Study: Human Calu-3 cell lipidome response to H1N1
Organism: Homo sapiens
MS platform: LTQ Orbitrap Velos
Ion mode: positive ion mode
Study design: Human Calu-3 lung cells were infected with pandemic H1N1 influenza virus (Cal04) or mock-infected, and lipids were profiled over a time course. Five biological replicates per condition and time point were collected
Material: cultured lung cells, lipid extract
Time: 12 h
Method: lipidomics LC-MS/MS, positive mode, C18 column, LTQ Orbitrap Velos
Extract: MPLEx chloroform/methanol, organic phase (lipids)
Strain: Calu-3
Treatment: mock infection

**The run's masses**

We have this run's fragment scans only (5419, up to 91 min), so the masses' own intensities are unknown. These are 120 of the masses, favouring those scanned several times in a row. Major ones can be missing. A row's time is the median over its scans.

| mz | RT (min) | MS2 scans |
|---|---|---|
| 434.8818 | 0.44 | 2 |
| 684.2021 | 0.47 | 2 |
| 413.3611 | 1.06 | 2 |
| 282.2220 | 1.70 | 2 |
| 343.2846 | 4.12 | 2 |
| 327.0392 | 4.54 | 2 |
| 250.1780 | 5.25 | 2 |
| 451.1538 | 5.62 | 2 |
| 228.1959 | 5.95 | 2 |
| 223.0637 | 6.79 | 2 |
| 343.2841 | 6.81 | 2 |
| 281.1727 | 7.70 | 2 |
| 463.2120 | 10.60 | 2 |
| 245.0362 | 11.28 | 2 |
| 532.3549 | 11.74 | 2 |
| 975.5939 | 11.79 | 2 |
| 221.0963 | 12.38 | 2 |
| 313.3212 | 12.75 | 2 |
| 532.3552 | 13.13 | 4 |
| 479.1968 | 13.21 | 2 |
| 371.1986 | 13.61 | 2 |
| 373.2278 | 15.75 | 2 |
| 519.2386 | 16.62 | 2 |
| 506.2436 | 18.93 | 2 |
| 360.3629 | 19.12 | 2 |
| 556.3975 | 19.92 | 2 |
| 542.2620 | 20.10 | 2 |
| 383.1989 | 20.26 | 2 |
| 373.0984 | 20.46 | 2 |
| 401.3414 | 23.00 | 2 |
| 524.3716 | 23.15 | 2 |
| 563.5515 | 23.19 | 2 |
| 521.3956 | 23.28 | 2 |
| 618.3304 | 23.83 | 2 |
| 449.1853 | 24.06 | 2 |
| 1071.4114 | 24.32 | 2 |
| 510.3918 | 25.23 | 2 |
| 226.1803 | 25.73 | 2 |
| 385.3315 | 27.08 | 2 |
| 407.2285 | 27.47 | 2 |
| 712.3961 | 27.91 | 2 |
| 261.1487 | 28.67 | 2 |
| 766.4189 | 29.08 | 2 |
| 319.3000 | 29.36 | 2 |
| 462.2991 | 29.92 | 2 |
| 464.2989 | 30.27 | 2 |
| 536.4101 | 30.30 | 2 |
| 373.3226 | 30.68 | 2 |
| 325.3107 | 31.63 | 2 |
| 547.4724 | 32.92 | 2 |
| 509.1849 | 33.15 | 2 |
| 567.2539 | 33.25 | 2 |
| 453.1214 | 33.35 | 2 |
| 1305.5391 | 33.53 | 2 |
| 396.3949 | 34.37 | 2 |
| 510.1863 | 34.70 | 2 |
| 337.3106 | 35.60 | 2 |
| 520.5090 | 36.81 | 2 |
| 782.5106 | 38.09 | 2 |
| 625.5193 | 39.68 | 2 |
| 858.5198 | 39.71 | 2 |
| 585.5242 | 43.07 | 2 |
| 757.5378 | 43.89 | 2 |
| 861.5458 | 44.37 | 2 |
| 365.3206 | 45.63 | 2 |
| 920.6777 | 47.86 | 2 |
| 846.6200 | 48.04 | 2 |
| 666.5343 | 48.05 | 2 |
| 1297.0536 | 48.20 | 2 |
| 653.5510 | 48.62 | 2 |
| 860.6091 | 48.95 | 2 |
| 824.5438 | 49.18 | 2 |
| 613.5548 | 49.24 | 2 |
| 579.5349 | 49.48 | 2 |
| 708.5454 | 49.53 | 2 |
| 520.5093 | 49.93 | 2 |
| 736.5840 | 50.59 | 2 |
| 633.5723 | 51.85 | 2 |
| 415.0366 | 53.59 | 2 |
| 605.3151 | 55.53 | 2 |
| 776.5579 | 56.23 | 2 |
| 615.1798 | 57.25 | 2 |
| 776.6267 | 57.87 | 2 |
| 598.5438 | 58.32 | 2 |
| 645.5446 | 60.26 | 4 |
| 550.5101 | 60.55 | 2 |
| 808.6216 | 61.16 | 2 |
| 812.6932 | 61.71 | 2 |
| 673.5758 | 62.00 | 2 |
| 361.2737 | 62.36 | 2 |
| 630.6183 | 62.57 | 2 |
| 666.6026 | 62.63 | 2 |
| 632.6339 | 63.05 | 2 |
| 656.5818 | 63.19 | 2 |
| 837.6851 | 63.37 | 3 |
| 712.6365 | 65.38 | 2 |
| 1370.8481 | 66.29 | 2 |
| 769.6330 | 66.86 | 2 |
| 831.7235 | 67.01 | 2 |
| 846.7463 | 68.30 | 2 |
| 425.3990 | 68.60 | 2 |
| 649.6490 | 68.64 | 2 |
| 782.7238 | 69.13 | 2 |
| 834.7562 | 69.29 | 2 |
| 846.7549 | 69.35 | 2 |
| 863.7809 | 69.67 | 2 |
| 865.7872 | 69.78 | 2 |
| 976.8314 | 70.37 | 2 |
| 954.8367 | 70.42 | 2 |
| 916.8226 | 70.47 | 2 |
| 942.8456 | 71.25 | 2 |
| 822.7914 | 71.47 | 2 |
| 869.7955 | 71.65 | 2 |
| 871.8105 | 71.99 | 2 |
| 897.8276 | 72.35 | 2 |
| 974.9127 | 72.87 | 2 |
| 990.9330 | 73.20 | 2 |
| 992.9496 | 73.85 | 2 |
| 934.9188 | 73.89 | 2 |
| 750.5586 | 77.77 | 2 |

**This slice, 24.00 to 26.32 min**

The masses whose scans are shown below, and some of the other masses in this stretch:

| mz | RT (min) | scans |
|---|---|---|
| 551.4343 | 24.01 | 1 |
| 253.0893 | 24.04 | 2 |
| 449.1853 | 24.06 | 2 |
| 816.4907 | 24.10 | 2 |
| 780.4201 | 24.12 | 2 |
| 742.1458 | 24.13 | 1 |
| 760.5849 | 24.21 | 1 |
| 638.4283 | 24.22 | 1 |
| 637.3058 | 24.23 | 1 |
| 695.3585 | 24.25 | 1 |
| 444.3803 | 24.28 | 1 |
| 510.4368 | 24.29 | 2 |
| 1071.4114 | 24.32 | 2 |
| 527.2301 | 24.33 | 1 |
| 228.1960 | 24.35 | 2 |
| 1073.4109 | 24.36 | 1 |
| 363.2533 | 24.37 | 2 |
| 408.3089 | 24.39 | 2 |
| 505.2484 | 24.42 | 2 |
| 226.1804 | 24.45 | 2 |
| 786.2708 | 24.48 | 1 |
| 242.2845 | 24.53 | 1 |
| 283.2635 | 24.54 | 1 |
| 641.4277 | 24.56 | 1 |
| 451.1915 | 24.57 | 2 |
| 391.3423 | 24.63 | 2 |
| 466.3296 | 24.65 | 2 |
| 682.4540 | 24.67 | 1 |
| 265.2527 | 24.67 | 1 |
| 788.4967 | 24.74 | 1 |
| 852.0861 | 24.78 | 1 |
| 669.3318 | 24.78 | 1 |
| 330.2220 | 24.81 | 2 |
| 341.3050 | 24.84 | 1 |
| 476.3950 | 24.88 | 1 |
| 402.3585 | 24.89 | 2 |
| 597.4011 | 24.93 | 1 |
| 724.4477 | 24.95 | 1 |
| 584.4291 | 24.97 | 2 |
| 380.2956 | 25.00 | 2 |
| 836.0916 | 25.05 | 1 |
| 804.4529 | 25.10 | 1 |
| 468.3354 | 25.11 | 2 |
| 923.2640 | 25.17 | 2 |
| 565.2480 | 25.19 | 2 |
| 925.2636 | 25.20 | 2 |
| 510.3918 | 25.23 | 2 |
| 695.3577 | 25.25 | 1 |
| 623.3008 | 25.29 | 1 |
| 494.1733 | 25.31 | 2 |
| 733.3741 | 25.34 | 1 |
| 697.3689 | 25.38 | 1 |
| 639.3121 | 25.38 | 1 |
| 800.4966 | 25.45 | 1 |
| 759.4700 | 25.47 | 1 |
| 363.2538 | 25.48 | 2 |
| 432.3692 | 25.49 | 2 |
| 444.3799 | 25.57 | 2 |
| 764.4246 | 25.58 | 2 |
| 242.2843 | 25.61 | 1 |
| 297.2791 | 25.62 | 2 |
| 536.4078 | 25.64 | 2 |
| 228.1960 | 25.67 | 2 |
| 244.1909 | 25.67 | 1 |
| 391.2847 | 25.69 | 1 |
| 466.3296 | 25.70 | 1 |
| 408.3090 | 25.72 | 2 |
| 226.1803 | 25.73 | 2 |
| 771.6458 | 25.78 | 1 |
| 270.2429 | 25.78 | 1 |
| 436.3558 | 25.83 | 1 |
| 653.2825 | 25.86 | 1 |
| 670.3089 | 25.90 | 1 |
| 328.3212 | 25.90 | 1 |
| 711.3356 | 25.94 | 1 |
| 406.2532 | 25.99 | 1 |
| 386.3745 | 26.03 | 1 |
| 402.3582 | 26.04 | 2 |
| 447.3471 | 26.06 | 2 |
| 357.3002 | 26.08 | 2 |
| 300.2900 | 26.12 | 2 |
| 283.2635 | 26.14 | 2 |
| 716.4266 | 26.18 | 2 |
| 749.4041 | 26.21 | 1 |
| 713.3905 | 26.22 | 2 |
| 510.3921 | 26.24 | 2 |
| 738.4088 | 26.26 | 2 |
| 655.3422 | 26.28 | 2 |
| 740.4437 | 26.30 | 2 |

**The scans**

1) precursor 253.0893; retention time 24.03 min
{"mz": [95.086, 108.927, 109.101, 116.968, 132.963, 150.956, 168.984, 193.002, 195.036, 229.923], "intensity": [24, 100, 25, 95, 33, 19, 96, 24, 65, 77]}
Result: Low-mass fragments fit 109.101 C8H13+, 95.086 C7H11+. Formula: undetermined. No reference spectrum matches.

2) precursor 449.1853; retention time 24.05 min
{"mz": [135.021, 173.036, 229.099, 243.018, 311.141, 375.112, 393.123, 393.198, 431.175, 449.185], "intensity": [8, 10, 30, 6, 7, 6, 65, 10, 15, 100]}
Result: Level 4: C20H34O7P2 | [M+H]+.
Peaks: 449.185: precursor; 431.175: C20H33O6P2+ (loss of H2O); 393.123: C16H27O7P2+ (loss of C4H8); 375.112: C16H25O6P2+ (loss of C4H10O); 311.141: C16H24O4P+ (loss of C4H11O3P); 243.018: C6H13O6P2+; 229.099: C11H18O3P+; 173.036: C7H10O3P+; 135.021: C4H8O3P+

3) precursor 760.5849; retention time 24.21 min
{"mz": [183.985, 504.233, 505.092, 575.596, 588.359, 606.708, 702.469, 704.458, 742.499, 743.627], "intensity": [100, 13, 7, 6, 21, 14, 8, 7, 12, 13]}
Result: Tentative composition C42H83NO8P+. This scan alone may not settle the call. Some main peaks are unassigned, so the spectrum may be mixed.

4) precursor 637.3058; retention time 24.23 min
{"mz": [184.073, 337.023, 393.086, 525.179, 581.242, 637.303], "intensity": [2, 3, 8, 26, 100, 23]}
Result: Neutral losses: C4H8 to 581.242. Ranked ion formulas (unconfirmed): C33H49O10S+ 0.13. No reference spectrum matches.

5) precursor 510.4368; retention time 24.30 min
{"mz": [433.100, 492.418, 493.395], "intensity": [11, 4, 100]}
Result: Composition C27H60NO7+; not identified further. This scan alone may not settle the call.

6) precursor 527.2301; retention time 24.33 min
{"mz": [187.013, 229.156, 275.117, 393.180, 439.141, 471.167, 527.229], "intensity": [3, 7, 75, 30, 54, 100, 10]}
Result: Tentative composition C24H42NaO7P2+. Another ion of the same compound would help confirm this. (p = 0.73).
Peaks: 527.229: precursor; 471.167: C20H34NaO7P2+ (loss of C4H8); 439.141: C19H30NaO6P2+ (loss of C5H12O); 229.156: C14H22NaO+

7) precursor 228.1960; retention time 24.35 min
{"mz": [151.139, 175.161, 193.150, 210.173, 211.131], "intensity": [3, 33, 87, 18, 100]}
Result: Composition C13H26NO2+; not identified further. This scan alone may not settle the call. Some main peaks are unassigned, so the spectrum may be mixed.

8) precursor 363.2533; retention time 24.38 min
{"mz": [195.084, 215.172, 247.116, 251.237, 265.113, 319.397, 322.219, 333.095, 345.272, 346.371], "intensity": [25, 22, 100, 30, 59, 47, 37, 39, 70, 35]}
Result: Composition C22H35O4+; not identified further. This scan alone may not settle the call.

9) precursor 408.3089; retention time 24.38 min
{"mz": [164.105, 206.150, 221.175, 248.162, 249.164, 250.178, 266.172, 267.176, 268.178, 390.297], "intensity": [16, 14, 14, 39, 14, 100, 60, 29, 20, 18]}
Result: Tentative composition C22H43NNaO4+. This scan alone may not settle the call. (p = 0.79).
Peaks: 390.297: C22H41NNaO3+ (loss of H2O); 266.172: C13H25NNaO3+ (loss of C9H18O); 250.178: C13H25NNaO2+ (loss of C9H18O2); 248.162: C13H23NNaO2+ (loss of C9H20O2); 221.175: C11H25O4+ (loss of C11H18NNa); 164.105: C8H15NNaO+

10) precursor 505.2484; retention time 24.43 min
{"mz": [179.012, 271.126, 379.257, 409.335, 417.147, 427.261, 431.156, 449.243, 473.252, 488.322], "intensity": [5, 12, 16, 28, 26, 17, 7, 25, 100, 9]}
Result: Tentative composition C24H43O7P2+. This scan alone may not settle the call. Some main peaks are unassigned, so the spectrum may be mixed.

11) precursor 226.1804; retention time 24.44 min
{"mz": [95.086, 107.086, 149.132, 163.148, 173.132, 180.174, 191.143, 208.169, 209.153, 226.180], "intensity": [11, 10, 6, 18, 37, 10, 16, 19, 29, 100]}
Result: Composition C13H24NO2+; not identified further. (p = 1.00).
Peaks: 226.180: precursor; 209.153: C13H21O2+ (loss of NH3); 208.169: C13H22NO+ (loss of H2O); 191.143: C13H19O+ (loss of H2O + NH3); 180.174: C12H22N+ (loss of CH2O2); 173.132: C13H17+ (loss of 2 H2O + NH3); 163.148: C12H19+ (loss of CH5NO2); 149.132: C11H17+ (loss of C2H7NO2); 107.086: C8H11+ (loss of C5H13NO2); 95.086: C7H11+ (loss of C6H13NO2)

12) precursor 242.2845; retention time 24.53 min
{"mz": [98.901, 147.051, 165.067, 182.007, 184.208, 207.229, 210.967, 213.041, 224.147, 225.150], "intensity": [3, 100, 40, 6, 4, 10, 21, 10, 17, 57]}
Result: Tentative composition C16H36N+.

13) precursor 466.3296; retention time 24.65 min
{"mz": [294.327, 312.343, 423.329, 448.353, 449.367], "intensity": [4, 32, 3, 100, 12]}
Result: Composition C23H49NO6P+; not identified further. This scan alone may not settle the call. Some main peaks are unassigned, so the spectrum may be mixed.

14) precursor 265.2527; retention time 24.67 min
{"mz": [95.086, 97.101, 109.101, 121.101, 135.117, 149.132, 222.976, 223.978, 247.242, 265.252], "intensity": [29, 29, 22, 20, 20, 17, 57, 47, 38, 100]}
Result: Composition C18H33O+; not identified further. (p = 1.00). Class: Fatty Acyls.
Peaks: 265.252: precursor; 247.242: C18H31+ (loss of H2O); 149.132: C11H17+ (loss of C7H16O); 135.117: C10H15+ (loss of C8H18O); 121.101: C9H13+ (loss of C9H20O); 109.101: C8H13+ (loss of C10H20O); 97.101: C7H13+ (loss of C11H20O); 95.086: C7H11+ (loss of C11H22O)

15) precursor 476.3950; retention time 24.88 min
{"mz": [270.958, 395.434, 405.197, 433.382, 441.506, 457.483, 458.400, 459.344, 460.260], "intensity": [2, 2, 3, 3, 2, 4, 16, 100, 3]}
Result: Tentative composition C26H54NO6+. This scan alone may not settle the call. Some main peaks are unassigned, so the spectrum may be mixed.

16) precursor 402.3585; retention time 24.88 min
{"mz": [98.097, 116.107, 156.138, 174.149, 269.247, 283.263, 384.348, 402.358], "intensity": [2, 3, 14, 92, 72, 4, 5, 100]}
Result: Ion C23H48NO4+, likely [M+H]+ of C23H47NO4; structure open. (p = 0.98).
Peaks: 402.358: precursor; 384.348: C23H46NO3+ (loss of H2O); 269.247: C17H33O2+ (loss of C6H15NO2); 174.149: C9H20NO2+; 156.138: C9H18NO+

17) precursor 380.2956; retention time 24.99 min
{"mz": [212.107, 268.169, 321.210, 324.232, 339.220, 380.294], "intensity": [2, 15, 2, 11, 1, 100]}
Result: Ion C26H38NO+, likely [M+H]+ of C26H37NO; structure open. (p = 0.92).
Candidates for C26H37NO [M+H]+, with the chance of each: 2-phenyl-N-(2,4,6-tritert-butylphenyl)acetamide, CC(C)(C)c1cc(C(C)(C)C)c(NC(=O)Cc2ccccc2)c(C(C)(C)C)c1, p=0.22; Cc1ccc(C(=O)Nc2c(C(C)(C)C)cc(C(C)(C)C)cc2C(C)(C)C)cc1 (in silico), p=0.04; other, p=0.74
Peaks: 380.294: precursor; 324.232: C22H30NO+ (loss of C4H8); 268.169: C18H22NO+ (loss of C8H16); 212.107: C14H14NO+ (loss of C12H24)

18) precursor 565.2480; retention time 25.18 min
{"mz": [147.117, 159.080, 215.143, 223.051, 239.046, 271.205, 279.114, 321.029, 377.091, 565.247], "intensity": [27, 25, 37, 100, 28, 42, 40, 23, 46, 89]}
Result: Tentative composition C29H43O7P2+. (p = 0.58).
Peaks: 565.247: precursor; 377.091: C15H23O7P2+ (loss of C14H20); 321.029: C11H15O7P2+; 279.114: C15H20O3P+; 271.205: C19H27O+; 239.046: C11H12O4P+; 223.051: C11H12O3P+; 215.143: C15H19O+; 159.080: C11H11O+; 147.117: C11H15+

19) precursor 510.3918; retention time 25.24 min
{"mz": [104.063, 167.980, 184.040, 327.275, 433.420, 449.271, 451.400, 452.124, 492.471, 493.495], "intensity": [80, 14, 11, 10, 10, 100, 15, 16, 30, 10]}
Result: Composition C26H57NO6P+; not identified further. This scan alone may not settle the call.

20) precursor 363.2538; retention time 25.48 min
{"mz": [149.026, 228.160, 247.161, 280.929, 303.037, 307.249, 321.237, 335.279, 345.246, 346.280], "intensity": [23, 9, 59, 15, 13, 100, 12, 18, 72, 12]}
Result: Tentative composition C22H35O4+. This scan alone may not settle the call.

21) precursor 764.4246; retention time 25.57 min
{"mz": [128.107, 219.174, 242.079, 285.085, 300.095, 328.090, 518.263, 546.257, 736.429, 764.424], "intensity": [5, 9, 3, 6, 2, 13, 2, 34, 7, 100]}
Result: Tentative composition C44H59N3NaO7+. (p = 0.50).
Peaks: 764.424: precursor; 736.429: C43H59N3NaO6+ (loss of CO); 328.090: C14H15N3NaO5+; 300.095: C13H15N3NaO4+; 285.085: C13H14N2NaO4+; 242.079: C12H13NNaO3+; 219.174: C15H23O+; 128.107: C7H14NO+

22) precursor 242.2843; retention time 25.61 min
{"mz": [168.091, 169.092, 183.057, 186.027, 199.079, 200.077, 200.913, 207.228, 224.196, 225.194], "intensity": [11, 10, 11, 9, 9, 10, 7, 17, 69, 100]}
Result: Composition C16H36N+; not identified further. Some main peaks are unassigned, so the spectrum may be mixed.

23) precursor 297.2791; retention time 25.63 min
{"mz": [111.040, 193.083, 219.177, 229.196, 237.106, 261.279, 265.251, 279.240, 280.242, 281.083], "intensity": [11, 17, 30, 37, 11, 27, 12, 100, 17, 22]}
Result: Composition C19H37O2+; not identified further. This scan alone may not settle the call. Some main peaks are unassigned, so the spectrum may be mixed.

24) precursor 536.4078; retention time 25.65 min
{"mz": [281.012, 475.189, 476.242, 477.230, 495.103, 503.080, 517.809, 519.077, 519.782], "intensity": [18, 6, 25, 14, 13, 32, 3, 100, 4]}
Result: Composition C28H59NO6P+; not identified further. This scan alone may not settle the call. Some main peaks are unassigned, so the spectrum may be mixed.

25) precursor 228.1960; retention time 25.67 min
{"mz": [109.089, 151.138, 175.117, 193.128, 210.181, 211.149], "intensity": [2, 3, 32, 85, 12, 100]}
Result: Composition C13H26NO2+; not identified further. This scan alone may not settle the call. Some main peaks are unassigned, so the spectrum may be mixed.

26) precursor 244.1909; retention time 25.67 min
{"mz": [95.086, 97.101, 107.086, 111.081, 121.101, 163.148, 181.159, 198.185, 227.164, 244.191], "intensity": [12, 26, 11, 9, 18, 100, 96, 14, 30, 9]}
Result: Composition C13H26NO3+; not identified further. (p = 1.00).
Peaks: 244.191: precursor; 227.164: C13H23O3+ (loss of NH3); 198.185: C12H24NO+ (loss of CH2O2); 181.159: C12H21O+ (loss of CH5NO2); 163.148: C12H19+; 121.101: C9H13+; 111.081: C7H11O+ (loss of C6H15NO2); 107.086: C8H11+; 97.101: C7H13+ (loss of C6H13NO3); 95.086: C7H11+ (loss of C6H15NO3)

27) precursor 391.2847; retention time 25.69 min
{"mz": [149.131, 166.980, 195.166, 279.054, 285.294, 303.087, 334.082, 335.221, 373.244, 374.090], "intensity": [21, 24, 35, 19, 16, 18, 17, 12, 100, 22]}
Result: Tentative composition C24H39O4+. This scan alone may not settle the call. Some main peaks are unassigned, so the spectrum may be mixed.

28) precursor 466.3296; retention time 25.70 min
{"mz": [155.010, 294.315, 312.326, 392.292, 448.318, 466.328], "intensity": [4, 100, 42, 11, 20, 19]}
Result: Ion C23H49NO6P+, likely [M+H]+ of C23H48NO6P; structure open. (p = 0.98). Class: Glycerophospholipids.
Peaks: 466.328: precursor; 448.318: C23H47NO5P+ (loss of H2O); 392.292: C20H43NO4P+ (loss of C3H6O2); 312.326: C20H42NO+ (loss of C3H7O5P); 294.315: C20H40N+ (loss of C3H9O6P); 155.010: C3H8O5P+

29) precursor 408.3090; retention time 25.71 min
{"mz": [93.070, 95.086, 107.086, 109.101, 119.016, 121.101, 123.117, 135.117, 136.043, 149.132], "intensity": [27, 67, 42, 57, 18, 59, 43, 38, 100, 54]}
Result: Low-mass fragments fit 149.132 C11H17+, 135.117 C10H15+, 123.117 C9H15+, 121.101 C9H13+, 109.101 C8H13+, 107.086 C8H11+, 95.086 C7H11+, 93.070 C7H9+. Formula: undetermined. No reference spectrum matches.

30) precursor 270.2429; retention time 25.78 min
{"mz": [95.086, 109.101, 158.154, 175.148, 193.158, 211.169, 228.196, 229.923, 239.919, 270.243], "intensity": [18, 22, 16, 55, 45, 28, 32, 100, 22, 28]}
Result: Tentative composition C16H32NO2+. This scan alone may not settle the call. (p = 0.84).
Peaks: 270.243: precursor; 228.196: C13H26NO2+ (loss of C3H6); 211.169: C13H23O2+ (loss of C3H9N); 193.158: C13H21O+; 175.148: C13H19+; 158.154: C9H20NO+ (loss of C7H12O); 109.101: C8H13+ (loss of C8H19NO2); 95.086: C7H11+ (loss of C9H21NO2)

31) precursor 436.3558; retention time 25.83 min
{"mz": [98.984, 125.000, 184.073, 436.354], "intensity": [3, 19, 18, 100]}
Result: Ion C23H51NO4P+, likely [M+H]+ of C23H50NO4P; structure open. (p = 0.82).
Candidates, with the chance of each: 2-[hydroxy(octadecoxy)phosphoryl]oxyethyl-trimethylazanium, CCCCCCCCCCCCCCCCCCOP(=O)([O-])OCC[N+](C)(C)C as [M+H]+, p=0.48; CCCCCCCCCCCCCCCCC(C)OP(=O)(O)OCC[N+](C)(C)C as [M+H]+, p=0.05; other, p=0.47
Peaks: 436.354: precursor; 184.073: C5H15NO4P+; 125.000: C2H6O4P+; 98.984: H4O4P+

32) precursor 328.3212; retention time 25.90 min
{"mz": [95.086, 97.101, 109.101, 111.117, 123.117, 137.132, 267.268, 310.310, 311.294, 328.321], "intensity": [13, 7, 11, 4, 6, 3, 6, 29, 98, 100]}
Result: [M+H]+ of C20H41NO2; probably NAE 18:0, CCCCCCCCCCCCCCCCCC(=O)NCCO or a near isomer. (p = 0.70). Class: Organonitrogen compounds.
Peaks: 328.321: precursor; 311.294: C20H39O2+ (loss of NH3); 310.310: C20H40NO+ (loss of H2O); 267.268: C18H35O+ (loss of C2H7NO); 123.117: C9H15+; 109.101: C8H13+; 97.101: C7H13+; 95.086: C7H11+

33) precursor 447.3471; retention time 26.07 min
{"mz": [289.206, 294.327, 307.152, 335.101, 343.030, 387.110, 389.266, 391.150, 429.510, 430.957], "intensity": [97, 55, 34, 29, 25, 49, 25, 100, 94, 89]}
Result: Tentative composition C28H47O4+. This scan alone may not settle the call.

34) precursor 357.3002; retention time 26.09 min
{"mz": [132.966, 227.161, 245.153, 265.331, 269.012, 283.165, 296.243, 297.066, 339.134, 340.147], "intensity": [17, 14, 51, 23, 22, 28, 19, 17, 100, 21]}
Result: Tentative composition C21H41O4+. Some main peaks are unassigned, so the spectrum may be mixed.

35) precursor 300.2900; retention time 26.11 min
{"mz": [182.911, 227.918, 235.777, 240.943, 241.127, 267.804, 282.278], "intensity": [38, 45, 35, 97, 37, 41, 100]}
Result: Composition C18H38NO2+; not identified further.

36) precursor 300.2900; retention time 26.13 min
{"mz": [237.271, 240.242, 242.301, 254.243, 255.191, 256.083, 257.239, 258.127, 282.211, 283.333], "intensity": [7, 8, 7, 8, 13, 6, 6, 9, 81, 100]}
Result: Tentative composition C18H38NO2+.

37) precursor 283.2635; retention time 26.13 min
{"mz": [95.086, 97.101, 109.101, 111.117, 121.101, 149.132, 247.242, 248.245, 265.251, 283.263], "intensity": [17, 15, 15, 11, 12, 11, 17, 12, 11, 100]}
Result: Ion C18H35O2+, likely [M+H]+ of C18H34O2; structure open. (p = 0.74).
Peaks: 283.263: precursor; 247.242: C18H31+ (loss of 2 H2O); 149.132: C11H17+; 121.101: C9H13+; 111.117: C8H15+ (loss of C10H20O2); 109.101: C8H13+ (loss of C10H22O2); 97.101: C7H13+ (loss of C11H22O2); 95.086: C7H11+ (loss of C11H24O2)

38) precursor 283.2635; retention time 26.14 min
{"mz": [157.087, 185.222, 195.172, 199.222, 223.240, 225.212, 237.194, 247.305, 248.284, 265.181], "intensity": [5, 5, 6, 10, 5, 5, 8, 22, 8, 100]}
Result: Composition C18H35O2+; not identified further. This scan alone may not settle the call. Some main peaks are unassigned, so the spectrum may be mixed.

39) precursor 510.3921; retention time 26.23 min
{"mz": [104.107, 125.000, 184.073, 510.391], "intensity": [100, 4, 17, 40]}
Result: Probably LPC O-18:0, C26H56NO6P, as [M+H]+. (p = 0.75).
Peaks: 510.391: precursor; 184.073: C5H15NO4P+; 104.107: C5H14NO+

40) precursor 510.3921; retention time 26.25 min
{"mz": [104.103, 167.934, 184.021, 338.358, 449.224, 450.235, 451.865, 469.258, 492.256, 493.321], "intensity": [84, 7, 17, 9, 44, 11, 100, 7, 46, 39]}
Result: Tentative composition C26H57NO6P+. Some main peaks are unassigned, so the spectrum may be mixed.

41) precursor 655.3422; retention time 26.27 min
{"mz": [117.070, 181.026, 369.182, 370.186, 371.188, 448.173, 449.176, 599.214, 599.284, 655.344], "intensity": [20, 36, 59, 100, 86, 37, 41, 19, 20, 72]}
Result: Low-mass fragments fit 117.070 C9H9+. Formula: undetermined. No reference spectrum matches.

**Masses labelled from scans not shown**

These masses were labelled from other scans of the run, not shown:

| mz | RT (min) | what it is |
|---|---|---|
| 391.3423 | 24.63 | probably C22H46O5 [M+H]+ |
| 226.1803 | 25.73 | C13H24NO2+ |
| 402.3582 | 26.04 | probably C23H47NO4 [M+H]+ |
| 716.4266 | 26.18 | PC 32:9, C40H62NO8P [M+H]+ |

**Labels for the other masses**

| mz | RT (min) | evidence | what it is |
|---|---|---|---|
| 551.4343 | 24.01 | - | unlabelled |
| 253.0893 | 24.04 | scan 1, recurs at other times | unlabelled (perhaps background, or a peak's tail) |
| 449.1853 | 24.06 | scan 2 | probably C20H34O7P2 [M+H]+ |
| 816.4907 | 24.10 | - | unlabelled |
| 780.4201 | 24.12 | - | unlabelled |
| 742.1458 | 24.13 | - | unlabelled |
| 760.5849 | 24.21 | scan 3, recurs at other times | tentatively C42H83NO8P+ (the spectrum may be mixed) (perhaps background, or a peak's tail) |
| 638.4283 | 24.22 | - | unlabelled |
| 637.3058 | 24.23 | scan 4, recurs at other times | unlabelled (perhaps background, or a peak's tail) |
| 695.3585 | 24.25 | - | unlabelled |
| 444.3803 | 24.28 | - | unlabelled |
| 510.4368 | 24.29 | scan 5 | probably C27H60NO7+ |
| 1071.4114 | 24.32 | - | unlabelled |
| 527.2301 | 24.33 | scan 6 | tentatively C24H42NaO7P2+ |
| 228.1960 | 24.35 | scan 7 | probably C13H26NO2+ (the spectrum may be mixed) |
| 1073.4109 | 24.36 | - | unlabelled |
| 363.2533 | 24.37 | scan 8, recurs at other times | probably C22H35O4+ (perhaps background, or a peak's tail) |
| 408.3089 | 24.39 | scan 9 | tentatively C22H43NNaO4+ |
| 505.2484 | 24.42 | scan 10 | tentatively C24H43O7P2+ (the spectrum may be mixed) |
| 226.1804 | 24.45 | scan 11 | C13H24NO2+ |
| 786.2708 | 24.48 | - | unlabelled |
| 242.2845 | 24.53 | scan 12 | tentatively C16H36N+ |
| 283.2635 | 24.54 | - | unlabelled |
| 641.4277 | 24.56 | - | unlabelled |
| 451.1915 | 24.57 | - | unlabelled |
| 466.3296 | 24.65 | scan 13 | probably C23H49NO6P+ (the spectrum may be mixed) |
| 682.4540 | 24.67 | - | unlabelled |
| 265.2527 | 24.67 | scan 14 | C18H33O+ |
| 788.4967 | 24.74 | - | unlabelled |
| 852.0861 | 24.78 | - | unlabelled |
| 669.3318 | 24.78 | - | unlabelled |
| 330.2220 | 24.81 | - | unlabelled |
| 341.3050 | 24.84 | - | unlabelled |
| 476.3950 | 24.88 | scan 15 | tentatively C26H54NO6+ (the spectrum may be mixed) |
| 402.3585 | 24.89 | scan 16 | probably C23H47NO4 [M+H]+ |
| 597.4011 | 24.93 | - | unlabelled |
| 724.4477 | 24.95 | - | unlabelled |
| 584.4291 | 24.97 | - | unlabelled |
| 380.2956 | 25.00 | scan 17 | probably C26H37NO [M+H]+ |
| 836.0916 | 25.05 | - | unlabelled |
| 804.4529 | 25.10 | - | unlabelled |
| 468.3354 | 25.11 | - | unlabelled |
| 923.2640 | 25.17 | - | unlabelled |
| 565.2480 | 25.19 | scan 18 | tentatively C29H43O7P2+ |
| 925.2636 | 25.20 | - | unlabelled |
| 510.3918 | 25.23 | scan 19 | probably C26H57NO6P+ |
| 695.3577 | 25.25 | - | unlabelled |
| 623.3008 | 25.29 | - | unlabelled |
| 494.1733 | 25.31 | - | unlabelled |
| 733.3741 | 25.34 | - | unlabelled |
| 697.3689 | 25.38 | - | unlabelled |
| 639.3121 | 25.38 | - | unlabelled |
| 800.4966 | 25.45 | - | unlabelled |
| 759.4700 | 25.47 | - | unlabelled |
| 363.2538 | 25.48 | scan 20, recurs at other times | tentatively C22H35O4+ (perhaps background, or a peak's tail) |
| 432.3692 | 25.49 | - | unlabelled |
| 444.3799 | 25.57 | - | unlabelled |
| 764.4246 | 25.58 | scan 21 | tentatively C44H59N3NaO7+ |
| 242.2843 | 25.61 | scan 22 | probably C16H36N+ (the spectrum may be mixed) |
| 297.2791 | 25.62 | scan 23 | probably C19H37O2+ (the spectrum may be mixed) |
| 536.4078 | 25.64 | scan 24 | probably C28H59NO6P+ (the spectrum may be mixed) |
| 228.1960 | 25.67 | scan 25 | probably C13H26NO2+ (the spectrum may be mixed) |
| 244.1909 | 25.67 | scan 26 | C13H26NO3+ |
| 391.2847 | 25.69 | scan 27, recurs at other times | tentatively C24H39O4+ (the spectrum may be mixed) (perhaps background, or a peak's tail) |
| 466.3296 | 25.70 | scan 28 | probably C23H48NO6P [M+H]+ |
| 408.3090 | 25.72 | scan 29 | unlabelled |
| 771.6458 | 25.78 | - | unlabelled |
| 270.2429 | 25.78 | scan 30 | tentatively C16H32NO2+ |
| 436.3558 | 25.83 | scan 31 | probably C23H50NO4P [M+H]+ |
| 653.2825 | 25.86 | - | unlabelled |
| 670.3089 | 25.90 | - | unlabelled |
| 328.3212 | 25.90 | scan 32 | likely NAE 18:0 or an isomer, C20H41NO2 [M+H]+ |
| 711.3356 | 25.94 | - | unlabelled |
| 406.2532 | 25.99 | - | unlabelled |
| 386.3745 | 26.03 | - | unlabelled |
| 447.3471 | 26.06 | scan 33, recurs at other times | tentatively C28H47O4+ (perhaps background, or a peak's tail) |
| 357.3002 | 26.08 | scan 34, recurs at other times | tentatively C21H41O4+ (the spectrum may be mixed) (perhaps background, or a peak's tail) |
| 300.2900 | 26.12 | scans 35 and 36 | probably C18H38NO2+ |
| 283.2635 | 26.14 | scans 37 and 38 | probably C18H34O2 [M+H]+ |
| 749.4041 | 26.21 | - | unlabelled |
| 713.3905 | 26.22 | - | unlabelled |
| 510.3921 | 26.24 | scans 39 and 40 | likely LPC O-18:0, C26H56NO6P [M+H]+ |
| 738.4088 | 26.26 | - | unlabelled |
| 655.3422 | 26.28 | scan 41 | unlabelled |
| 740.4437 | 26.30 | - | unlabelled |